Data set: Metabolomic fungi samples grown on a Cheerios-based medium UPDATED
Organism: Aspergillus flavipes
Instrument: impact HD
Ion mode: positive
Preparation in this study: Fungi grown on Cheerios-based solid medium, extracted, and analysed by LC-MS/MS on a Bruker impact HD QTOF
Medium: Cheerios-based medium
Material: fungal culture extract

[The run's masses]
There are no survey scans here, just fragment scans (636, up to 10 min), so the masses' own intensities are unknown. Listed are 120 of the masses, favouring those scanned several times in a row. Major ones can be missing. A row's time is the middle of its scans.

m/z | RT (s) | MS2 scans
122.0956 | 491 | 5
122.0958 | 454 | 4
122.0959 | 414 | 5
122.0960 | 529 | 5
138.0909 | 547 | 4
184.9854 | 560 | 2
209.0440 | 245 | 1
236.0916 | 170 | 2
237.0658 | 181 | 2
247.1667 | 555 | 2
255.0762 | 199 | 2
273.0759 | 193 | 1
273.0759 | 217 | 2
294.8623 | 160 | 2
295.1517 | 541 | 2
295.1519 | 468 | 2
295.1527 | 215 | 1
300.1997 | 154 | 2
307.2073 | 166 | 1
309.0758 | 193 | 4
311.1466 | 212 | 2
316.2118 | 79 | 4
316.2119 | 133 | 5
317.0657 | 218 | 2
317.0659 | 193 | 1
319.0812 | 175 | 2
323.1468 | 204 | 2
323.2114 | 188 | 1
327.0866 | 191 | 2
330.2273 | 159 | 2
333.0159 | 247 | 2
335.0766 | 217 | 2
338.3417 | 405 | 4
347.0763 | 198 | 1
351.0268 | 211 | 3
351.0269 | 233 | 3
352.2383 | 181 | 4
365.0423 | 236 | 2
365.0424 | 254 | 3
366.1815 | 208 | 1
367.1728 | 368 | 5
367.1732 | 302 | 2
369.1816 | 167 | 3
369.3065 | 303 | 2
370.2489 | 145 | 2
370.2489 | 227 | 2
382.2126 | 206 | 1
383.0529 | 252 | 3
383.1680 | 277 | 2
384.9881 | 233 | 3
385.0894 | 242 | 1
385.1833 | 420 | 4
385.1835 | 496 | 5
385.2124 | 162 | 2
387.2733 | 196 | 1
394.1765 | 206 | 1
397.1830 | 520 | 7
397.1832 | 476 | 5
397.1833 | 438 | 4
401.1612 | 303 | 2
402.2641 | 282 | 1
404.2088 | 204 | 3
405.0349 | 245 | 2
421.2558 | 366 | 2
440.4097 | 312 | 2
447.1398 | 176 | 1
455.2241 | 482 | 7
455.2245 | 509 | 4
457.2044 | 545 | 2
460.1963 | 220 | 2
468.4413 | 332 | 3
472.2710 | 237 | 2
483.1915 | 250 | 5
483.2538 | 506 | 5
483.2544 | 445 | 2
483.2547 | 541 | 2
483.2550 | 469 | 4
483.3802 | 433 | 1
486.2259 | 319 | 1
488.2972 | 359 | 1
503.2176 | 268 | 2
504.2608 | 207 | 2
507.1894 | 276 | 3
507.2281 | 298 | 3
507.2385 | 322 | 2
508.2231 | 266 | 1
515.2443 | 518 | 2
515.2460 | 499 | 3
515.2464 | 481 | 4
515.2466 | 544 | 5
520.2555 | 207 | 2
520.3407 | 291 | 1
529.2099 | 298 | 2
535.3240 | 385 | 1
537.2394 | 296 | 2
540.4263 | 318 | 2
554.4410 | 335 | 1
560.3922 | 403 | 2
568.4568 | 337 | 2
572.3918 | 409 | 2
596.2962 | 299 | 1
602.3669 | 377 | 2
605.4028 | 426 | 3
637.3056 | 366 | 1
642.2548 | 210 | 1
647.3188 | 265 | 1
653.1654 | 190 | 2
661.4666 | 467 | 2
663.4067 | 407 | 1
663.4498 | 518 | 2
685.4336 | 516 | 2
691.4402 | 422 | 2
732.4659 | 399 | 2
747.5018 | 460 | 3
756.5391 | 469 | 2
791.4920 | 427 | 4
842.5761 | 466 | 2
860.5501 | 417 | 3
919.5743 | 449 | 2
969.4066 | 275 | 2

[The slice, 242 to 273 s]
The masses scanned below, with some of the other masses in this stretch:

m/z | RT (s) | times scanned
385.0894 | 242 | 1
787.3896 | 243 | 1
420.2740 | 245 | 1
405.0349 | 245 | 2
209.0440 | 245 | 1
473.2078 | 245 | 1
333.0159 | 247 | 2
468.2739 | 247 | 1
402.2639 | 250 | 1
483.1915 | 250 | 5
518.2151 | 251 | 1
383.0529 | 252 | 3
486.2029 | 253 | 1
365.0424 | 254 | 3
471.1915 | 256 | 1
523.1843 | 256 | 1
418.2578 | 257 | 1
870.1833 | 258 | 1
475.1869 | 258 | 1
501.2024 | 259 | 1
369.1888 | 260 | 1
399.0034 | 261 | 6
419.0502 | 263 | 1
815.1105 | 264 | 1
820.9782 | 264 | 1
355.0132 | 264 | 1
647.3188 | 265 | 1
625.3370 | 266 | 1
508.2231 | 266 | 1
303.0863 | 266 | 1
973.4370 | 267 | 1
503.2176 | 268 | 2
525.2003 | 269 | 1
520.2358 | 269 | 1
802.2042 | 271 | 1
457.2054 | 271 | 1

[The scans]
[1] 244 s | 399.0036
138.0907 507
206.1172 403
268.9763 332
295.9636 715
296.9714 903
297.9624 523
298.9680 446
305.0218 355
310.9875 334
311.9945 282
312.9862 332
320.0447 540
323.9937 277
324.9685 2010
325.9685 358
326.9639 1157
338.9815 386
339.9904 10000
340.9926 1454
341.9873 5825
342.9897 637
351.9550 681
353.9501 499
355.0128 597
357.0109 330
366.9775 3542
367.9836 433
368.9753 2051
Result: The ion is C17H13Cl2O7+.

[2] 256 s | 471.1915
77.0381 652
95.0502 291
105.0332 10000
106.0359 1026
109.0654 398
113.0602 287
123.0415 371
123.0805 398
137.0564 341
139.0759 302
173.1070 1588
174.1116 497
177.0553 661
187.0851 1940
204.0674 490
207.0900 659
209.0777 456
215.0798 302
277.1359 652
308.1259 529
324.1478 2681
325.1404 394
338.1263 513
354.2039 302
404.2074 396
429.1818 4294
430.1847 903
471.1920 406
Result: Tentative composition C28H27N2O5+.
Annotated peaks: 471.1920 = C28H27N2O5+ (precursor); 173.1070 = C11H13N2+; 105.0332 = C7H5O+; 77.0381 = C6H5+

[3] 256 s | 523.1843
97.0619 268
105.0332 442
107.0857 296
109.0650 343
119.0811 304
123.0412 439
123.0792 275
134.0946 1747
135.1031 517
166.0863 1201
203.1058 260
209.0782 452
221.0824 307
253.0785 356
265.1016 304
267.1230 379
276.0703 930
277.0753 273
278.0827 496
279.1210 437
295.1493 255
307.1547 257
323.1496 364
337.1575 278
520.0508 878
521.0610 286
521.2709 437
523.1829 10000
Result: Likely formula C29H28N2O6 ([M+Na]+, ion C29H28N2NaO6+). This ion alone may not settle the call.
Annotated peaks: 523.1829 = C29H28N2NaO6+ (precursor); 337.1575 = C25H21O+; 276.0703 = C11H13N2NaO5+•; 267.1230 = C14H19O5+; 253.0785 = C9H14N2NaO5+; 221.0824 = C15H11NO+•; 209.0782 = C9H14NaO4+; 203.1058 = C13H15O2+; 166.0863 = C9H12NO2+; 135.1031 = C9H13N+•; 134.0946 = C7H13NNa+; 123.0792 = C8H11O+; 119.0811 = C4H11N2O2+; 109.0650 = C7H9O+; 107.0857 = C8H11+; 105.0332 = C7H5O+; 97.0619 = C4H10NaO+

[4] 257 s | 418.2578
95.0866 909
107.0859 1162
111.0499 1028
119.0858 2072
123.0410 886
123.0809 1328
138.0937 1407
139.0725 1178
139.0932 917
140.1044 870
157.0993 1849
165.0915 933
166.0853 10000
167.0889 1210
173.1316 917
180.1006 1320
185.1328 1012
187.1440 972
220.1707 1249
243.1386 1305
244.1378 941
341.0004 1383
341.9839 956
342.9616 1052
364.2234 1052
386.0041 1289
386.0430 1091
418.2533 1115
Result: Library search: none. No confident formula. Small ions: 173.1316 C13H17+.

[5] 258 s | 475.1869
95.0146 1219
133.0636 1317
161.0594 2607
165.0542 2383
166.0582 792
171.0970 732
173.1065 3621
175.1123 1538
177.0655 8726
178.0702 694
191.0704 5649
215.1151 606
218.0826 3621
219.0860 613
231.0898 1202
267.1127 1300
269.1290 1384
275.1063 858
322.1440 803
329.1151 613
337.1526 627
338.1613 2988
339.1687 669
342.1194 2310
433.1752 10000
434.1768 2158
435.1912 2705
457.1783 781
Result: Tentative composition C27H27N2O6+.
Annotated peaks: 433.1752 = C25H25N2O5+; 342.1194 = C18H18N2O5+•; 339.1687 = C20H23N2O3+; 338.1613 = C20H22N2O3+•; 322.1440 = C20H20NO3+; 275.1063 = C19H15O2+; 267.1127 = C16H15N2O2+; 218.0826 = C15H10N2+•; 191.0704 = C11H11O3+; 177.0655 = C9H9N2O2+; 175.1123 = C12H15O+; 173.1065 = C11H13N2+; 165.0542 = C9H9O3+; 161.0594 = C10H9O2+; 133.0636 = C9H9O+

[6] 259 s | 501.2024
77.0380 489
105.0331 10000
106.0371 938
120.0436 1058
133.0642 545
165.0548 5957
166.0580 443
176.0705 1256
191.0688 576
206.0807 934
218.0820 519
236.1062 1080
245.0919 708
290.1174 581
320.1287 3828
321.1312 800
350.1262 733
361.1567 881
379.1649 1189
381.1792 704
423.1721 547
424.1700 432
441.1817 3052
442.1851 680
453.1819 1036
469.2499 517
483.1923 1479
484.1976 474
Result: Comes out with scan 3, and the two masses fit one molecule, C29H28N2O6, as [M+Na]+ there and [M+H]+ here. So this ion is probably C29H29N2O6+.
Annotated peaks: 381.1792 = C22H25N2O4+; 379.1649 = C22H23N2O4+; 290.1174 = C19H16NO2+; 245.0919 = C13H13N2O3+; 236.1062 = C16H14NO+; 206.0807 = C11H12NO3+; 176.0705 = C10H10NO2+; 165.0548 = C9H9O3+; 133.0642 = C9H9O+; 120.0436 = C7H6NO+; 105.0331 = C7H5O+; 77.0380 = C6H5+

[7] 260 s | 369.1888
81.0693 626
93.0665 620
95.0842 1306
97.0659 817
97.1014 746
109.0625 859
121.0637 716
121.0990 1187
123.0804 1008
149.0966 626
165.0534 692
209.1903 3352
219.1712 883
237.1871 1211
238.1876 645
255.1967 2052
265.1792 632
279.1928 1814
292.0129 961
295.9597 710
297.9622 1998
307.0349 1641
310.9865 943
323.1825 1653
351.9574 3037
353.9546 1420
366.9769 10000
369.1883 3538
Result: Tentative composition C17H30NaO7+. This scan alone may not settle the call.

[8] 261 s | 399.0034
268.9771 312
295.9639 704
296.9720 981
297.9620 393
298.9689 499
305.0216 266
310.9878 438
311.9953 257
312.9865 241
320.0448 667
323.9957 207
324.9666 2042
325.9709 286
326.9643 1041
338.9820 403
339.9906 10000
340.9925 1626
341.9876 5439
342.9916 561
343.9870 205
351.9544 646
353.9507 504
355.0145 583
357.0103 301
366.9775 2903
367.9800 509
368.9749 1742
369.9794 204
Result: The ion is C17H13Cl2O7+.

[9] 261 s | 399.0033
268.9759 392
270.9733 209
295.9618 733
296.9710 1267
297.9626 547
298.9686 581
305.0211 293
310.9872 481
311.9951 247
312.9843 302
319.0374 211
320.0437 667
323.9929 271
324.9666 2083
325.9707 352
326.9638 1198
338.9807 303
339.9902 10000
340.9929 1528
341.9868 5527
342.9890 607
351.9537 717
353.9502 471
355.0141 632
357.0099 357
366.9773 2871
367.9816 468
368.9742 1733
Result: Tentatively Geodin, COC(=O)C1=CC(=O)C=C(OC)C12Oc1c(Cl)c(C)c(Cl)c(O)c1C2=O or a related isomer (C17H12Cl2O7, [M+H]+).
Candidates, with the chance of each: Geodin, COC(=O)C1=CC(=O)C=C(OC)C12Oc1c(Cl)c(C)c(Cl)c(O)c1C2=O as [M+H]+, p=30%; Geodin, COC(=O)c1cc(O)cc(OC)c1Oc1c(Cl)c(C)c(Cl)c(O)c1C(=O)O as [M+H-H2O]+, p=13%; something else, p=57%
Annotated peaks: 366.9773 = C16H9Cl2O6+; 339.9902 = C15H10Cl2O5+•; 324.9666 = C14H7Cl2O5+; 310.9872 = C14H9Cl2O4+; 296.9710 = C13H7Cl2O4+

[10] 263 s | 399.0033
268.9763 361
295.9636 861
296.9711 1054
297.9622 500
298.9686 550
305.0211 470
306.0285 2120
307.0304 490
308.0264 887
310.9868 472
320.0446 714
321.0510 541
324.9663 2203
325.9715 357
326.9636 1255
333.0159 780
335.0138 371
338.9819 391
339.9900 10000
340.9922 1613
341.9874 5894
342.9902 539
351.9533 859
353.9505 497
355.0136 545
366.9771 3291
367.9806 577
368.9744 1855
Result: Tentatively Geodin, COC(=O)C1=CC(=O)C=C(OC)C12Oc1c(Cl)c(C)c(Cl)c(O)c1C2=O or a related isomer (C17H12Cl2O7, [M+H]+).
Candidates, with the chance of each: Geodin, COC(=O)C1=CC(=O)C=C(OC)C12Oc1c(Cl)c(C)c(Cl)c(O)c1C2=O as [M+H]+, p=29%; Geodin, COC(=O)c1cc(O)cc(OC)c1Oc1c(Cl)c(C)c(Cl)c(O)c1C(=O)O as [M+H-H2O]+, p=13%; something else, p=58%
Annotated peaks: 366.9771 = C16H9Cl2O6+; 355.0136 = C16H13Cl2O5+; 339.9900 = C15H10Cl2O5+•; 333.0159 = C16H10ClO6+; 324.9663 = C14H7Cl2O5+; 310.9868 = C14H9Cl2O4+; 306.0285 = C15H11ClO5+•; 305.0211 = C15H10ClO5+; 296.9711 = C13H7Cl2O4+

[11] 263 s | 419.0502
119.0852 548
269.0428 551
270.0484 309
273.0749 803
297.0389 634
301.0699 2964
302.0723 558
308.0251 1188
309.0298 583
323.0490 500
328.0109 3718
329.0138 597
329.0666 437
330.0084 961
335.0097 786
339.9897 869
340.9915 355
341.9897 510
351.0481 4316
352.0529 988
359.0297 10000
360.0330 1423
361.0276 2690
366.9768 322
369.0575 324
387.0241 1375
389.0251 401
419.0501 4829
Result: Likely formula C18H17ClO8 ([M+Na]+, ion C18H17ClNaO8+).

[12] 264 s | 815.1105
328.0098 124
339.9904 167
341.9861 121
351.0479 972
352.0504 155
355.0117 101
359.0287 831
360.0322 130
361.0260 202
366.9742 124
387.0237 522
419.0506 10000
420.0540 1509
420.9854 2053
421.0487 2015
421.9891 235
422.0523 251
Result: Comes out with scan 11, and together they fit one molecule, C18H17ClO8, as [M+Na]+ there and [2M+Na]+ here. So this ion is probably C36H34Cl2NaO16+.
Annotated peaks: 351.0479 = C13H16ClO9+

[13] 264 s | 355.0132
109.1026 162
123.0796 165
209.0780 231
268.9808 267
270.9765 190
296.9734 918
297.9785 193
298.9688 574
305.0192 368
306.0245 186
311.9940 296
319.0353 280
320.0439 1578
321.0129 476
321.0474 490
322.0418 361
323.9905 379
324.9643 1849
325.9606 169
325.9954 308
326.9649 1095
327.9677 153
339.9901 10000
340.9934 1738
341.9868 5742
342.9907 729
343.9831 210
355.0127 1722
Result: Likely formula C16H12Cl2O5 ([M+H]+, ion C16H13Cl2O5+).
Annotated peaks: 355.0127 = C16H13Cl2O5+ (precursor); 339.9901 = C15H10Cl2O5+•; 320.0439 = C16H13ClO5+•

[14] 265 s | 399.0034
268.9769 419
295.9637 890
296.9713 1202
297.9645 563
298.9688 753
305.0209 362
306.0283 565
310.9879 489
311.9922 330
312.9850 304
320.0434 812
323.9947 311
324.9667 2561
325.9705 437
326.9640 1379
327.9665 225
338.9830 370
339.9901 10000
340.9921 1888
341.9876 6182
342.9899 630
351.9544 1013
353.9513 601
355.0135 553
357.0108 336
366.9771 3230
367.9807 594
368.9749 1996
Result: Tentatively Geodin, COC(=O)C1=CC(=O)C=C(OC)C12Oc1c(Cl)c(C)c(Cl)c(O)c1C2=O or a related isomer (C17H12Cl2O7, [M+H]+).
Candidates, with the chance of each: Geodin, COC(=O)C1=CC(=O)C=C(OC)C12Oc1c(Cl)c(C)c(Cl)c(O)c1C2=O as [M+H]+, p=30%; Geodin, COC(=O)c1cc(O)cc(OC)c1Oc1c(Cl)c(C)c(Cl)c(O)c1C(=O)O as [M+H-H2O]+, p=13%; something else, p=57%
Annotated peaks: 366.9771 = C16H9Cl2O6+; 355.0135 = C16H13Cl2O5+; 339.9901 = C15H10Cl2O5+•; 324.9667 = C14H7Cl2O5+; 296.9713 = C13H7Cl2O4+; 268.9769 = C12H7Cl2O3+

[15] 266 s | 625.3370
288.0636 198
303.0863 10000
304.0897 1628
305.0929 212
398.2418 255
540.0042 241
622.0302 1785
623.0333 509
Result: Tentative composition C36H49O9+. Likely class: Prenol lipids.
Annotated peaks: 303.0863 = C16H15O6+

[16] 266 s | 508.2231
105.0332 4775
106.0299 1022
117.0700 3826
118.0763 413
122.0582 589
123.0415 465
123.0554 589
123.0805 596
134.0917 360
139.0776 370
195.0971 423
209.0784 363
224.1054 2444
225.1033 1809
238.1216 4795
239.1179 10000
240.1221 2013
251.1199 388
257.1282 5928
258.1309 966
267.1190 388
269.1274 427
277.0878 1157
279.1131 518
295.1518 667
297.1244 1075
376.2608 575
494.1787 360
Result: Likely formula C31H29N3O4 ([M+H]+, ion C31H30N3O4+).
Candidates for C31H29N3O4 [M+H]+, with the chance of each: O=C(NC(COC(=O)C(Cc1ccccc1)NC(=O)c1ccccc1)Cc1ccccc1)c1cccnc1 (in silico), p=18%; O=C(NC(COC(=O)C(Cc1ccccc1)NC(=O)c1cccnc1)Cc1ccccc1)c1ccccc1, p=15%; O=C(NC(COC(=O)C(Cc1ccccc1)NC(=O)c1ccncc1)Cc1ccccc1)c1ccccc1, p=4%; something else, p=63%
Annotated peaks: 297.1244 = C20H15N3+•; 279.1131 = C17H15N2O2+; 277.0878 = C21H11N+•; 269.1274 = C16H17N2O2+; 257.1282 = C15H17N2O2+; 239.1179 = C15H15N2O+; 238.1216 = C16H16NO+; 123.0805 = C8H11O+; 123.0554 = C6H7N2O+; 117.0700 = C9H9+; 105.0332 = C7H5O+

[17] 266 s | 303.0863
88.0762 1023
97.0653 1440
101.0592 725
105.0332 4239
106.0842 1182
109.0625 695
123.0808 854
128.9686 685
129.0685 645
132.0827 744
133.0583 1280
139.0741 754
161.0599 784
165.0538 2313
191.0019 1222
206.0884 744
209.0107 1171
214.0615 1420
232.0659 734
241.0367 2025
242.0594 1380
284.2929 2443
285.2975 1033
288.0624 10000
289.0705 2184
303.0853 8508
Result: Likely formula C16H14O6 ([M+H]+, ion C16H15O6+).
Annotated peaks: 303.0853 = C16H15O6+ (precursor); 289.0705 = C15H13O6+; 288.0624 = C15H12O6+•; 214.0615 = C13H10O3+•; 165.0538 = C9H9O3+; 161.0599 = C10H9O2+; 139.0741 = C8H11O2+; 123.0808 = C8H11O+; 105.0332 = C7H5O+; 101.0592 = C5H9O2+; 97.0653 = C6H9O+

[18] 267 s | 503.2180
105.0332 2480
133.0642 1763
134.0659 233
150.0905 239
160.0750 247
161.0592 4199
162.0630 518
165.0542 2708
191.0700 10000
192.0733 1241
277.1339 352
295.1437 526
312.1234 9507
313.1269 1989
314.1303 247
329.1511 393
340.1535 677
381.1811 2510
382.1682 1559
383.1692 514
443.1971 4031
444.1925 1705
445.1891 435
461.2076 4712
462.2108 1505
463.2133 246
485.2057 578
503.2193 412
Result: Likely formula C29H30N2O6 ([M+H]+, ion C29H31N2O6+).
Annotated peaks: 503.2193 = C29H31N2O6+ (precursor); 485.2057 = C29H29N2O5+; 444.1925 = C28H28O5+•; 381.1811 = C22H25N2O4+; 340.1535 = C20H22NO4+; 295.1437 = C18H19N2O2+; 191.0700 = C11H11O3+; 165.0542 = C9H9O3+; 161.0592 = C10H9O2+; 133.0642 = C9H9O+; 105.0332 = C7H5O+

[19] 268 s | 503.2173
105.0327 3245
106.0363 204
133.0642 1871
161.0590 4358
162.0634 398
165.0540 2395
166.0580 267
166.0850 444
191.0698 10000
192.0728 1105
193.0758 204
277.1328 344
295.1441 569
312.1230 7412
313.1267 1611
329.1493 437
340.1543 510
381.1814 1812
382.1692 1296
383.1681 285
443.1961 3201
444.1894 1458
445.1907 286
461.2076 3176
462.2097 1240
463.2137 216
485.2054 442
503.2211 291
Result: Likely formula C29H30N2O6 ([M+H]+, ion C29H31N2O6+).
Annotated peaks: 503.2211 = C29H31N2O6+ (precursor); 485.2054 = C29H29N2O5+; 443.1961 = C27H27N2O4+; 340.1543 = C20H22NO4+; 329.1493 = C18H21N2O4+; 312.1230 = C18H18NO4+; 295.1441 = C18H19N2O2+; 191.0698 = C11H11O3+; 166.0850 = C9H12NO2+; 165.0540 = C9H9O3+; 161.0590 = C10H9O2+; 133.0642 = C9H9O+; 105.0327 = C7H5O+

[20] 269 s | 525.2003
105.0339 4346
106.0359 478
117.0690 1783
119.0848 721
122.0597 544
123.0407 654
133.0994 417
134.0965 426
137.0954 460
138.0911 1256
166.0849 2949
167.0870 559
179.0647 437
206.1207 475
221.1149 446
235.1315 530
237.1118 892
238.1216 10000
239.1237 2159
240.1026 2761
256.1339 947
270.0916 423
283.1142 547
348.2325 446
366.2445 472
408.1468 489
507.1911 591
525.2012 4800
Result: Comes out with scan 18, and the two masses fit one molecule, C29H30N2O6, as [M+H]+ there and [M+Na]+ here. The ion is then C29H30N2NaO6+.
Annotated peaks: 525.2012 = C29H30N2NaO6+ (precursor); 283.1142 = C12H20NaO6+; 270.0916 = C19H12NO+; 238.1216 = C16H16NO+; 237.1118 = C13H17O4+; 235.1315 = C14H19O3+; 221.1149 = C11H18NaO3+; 138.0911 = C8H12NO+; 137.0954 = C9H13O+; 134.0965 = C9H12N+; 122.0597 = C7H8NO+; 119.0848 = C9H11+; 117.0690 = C9H9+; 105.0339 = C7H5O+

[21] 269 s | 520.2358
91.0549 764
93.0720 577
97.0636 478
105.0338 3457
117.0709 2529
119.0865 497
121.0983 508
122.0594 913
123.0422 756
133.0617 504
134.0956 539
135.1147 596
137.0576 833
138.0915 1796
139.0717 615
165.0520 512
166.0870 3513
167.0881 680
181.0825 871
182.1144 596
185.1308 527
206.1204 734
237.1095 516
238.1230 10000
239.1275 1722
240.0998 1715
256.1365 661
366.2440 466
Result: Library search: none. No confident formula. Small ions: 138.0915 C8H12NO+, 122.0594 C7H8NO+.

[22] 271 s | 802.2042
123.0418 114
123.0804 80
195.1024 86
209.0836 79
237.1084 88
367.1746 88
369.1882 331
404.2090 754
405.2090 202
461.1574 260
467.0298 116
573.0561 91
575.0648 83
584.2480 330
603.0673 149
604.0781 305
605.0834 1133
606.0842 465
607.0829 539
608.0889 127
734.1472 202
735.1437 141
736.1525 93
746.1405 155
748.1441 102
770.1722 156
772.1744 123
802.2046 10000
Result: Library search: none. No confident formula. Neutral losses: C4H8 to 746.1405. Small ions: 123.0804 C8H11O+.

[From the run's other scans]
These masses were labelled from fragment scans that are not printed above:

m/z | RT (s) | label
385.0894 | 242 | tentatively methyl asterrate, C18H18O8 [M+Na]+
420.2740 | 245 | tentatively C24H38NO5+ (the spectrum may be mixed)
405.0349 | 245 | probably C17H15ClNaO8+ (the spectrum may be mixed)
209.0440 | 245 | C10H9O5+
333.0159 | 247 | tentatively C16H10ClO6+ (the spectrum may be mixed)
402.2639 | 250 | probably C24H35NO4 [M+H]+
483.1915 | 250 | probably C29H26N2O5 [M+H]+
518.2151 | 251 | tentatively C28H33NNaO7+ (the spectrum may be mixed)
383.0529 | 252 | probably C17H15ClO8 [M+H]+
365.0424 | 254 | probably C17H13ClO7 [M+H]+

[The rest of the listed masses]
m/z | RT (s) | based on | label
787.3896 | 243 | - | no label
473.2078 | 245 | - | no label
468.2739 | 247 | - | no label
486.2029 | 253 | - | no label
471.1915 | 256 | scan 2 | tentatively C28H27N2O5+
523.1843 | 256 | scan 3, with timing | probably [M+Na]+ of the molecule that gives 501.2024 (C29H28N2O6)
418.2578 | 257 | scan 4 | no label
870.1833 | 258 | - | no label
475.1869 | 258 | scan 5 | tentatively C27H27N2O6+
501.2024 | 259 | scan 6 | probably C29H28N2O6 [M+H]+
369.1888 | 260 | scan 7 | tentatively C17H30NaO7+
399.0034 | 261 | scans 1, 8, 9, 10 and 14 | tentatively Geodin or an isomer, C17H12Cl2O7 [M+H]+
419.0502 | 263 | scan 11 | probably C18H17ClO8 [M+Na]+
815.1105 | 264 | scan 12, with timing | probably [2M+Na]+ of the molecule that gives 419.0502 (C18H17ClO8)
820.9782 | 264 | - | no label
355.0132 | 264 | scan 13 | probably C16H12Cl2O5 [M+H]+
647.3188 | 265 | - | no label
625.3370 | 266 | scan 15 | tentatively C36H49O9+
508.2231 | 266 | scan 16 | probably C31H29N3O4 [M+H]+
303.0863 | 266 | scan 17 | probably C16H14O6 [M+H]+
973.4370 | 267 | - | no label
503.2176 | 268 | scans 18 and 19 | probably C29H30N2O6 [M+H]+
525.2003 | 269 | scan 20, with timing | probably [M+Na]+ of the molecule that gives 503.2176 (C29H30N2O6)
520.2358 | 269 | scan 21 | no label
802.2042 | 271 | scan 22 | no label
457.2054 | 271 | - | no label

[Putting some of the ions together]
- At 259 s, 2 masses probably come from one molecule, C29H28N2O6: 501.2024 [M+H]+ and 523.1843 [M+Na]+.
- At 263 s, 2 masses probably come from one molecule, C18H17ClO8: 419.0502 [M+Na]+ and 815.1105 [2M+Na]+.
- At 268 s, 2 masses probably come from one molecule, C29H30N2O6: 503.2176 [M+H]+ and 525.2003 [M+Na]+.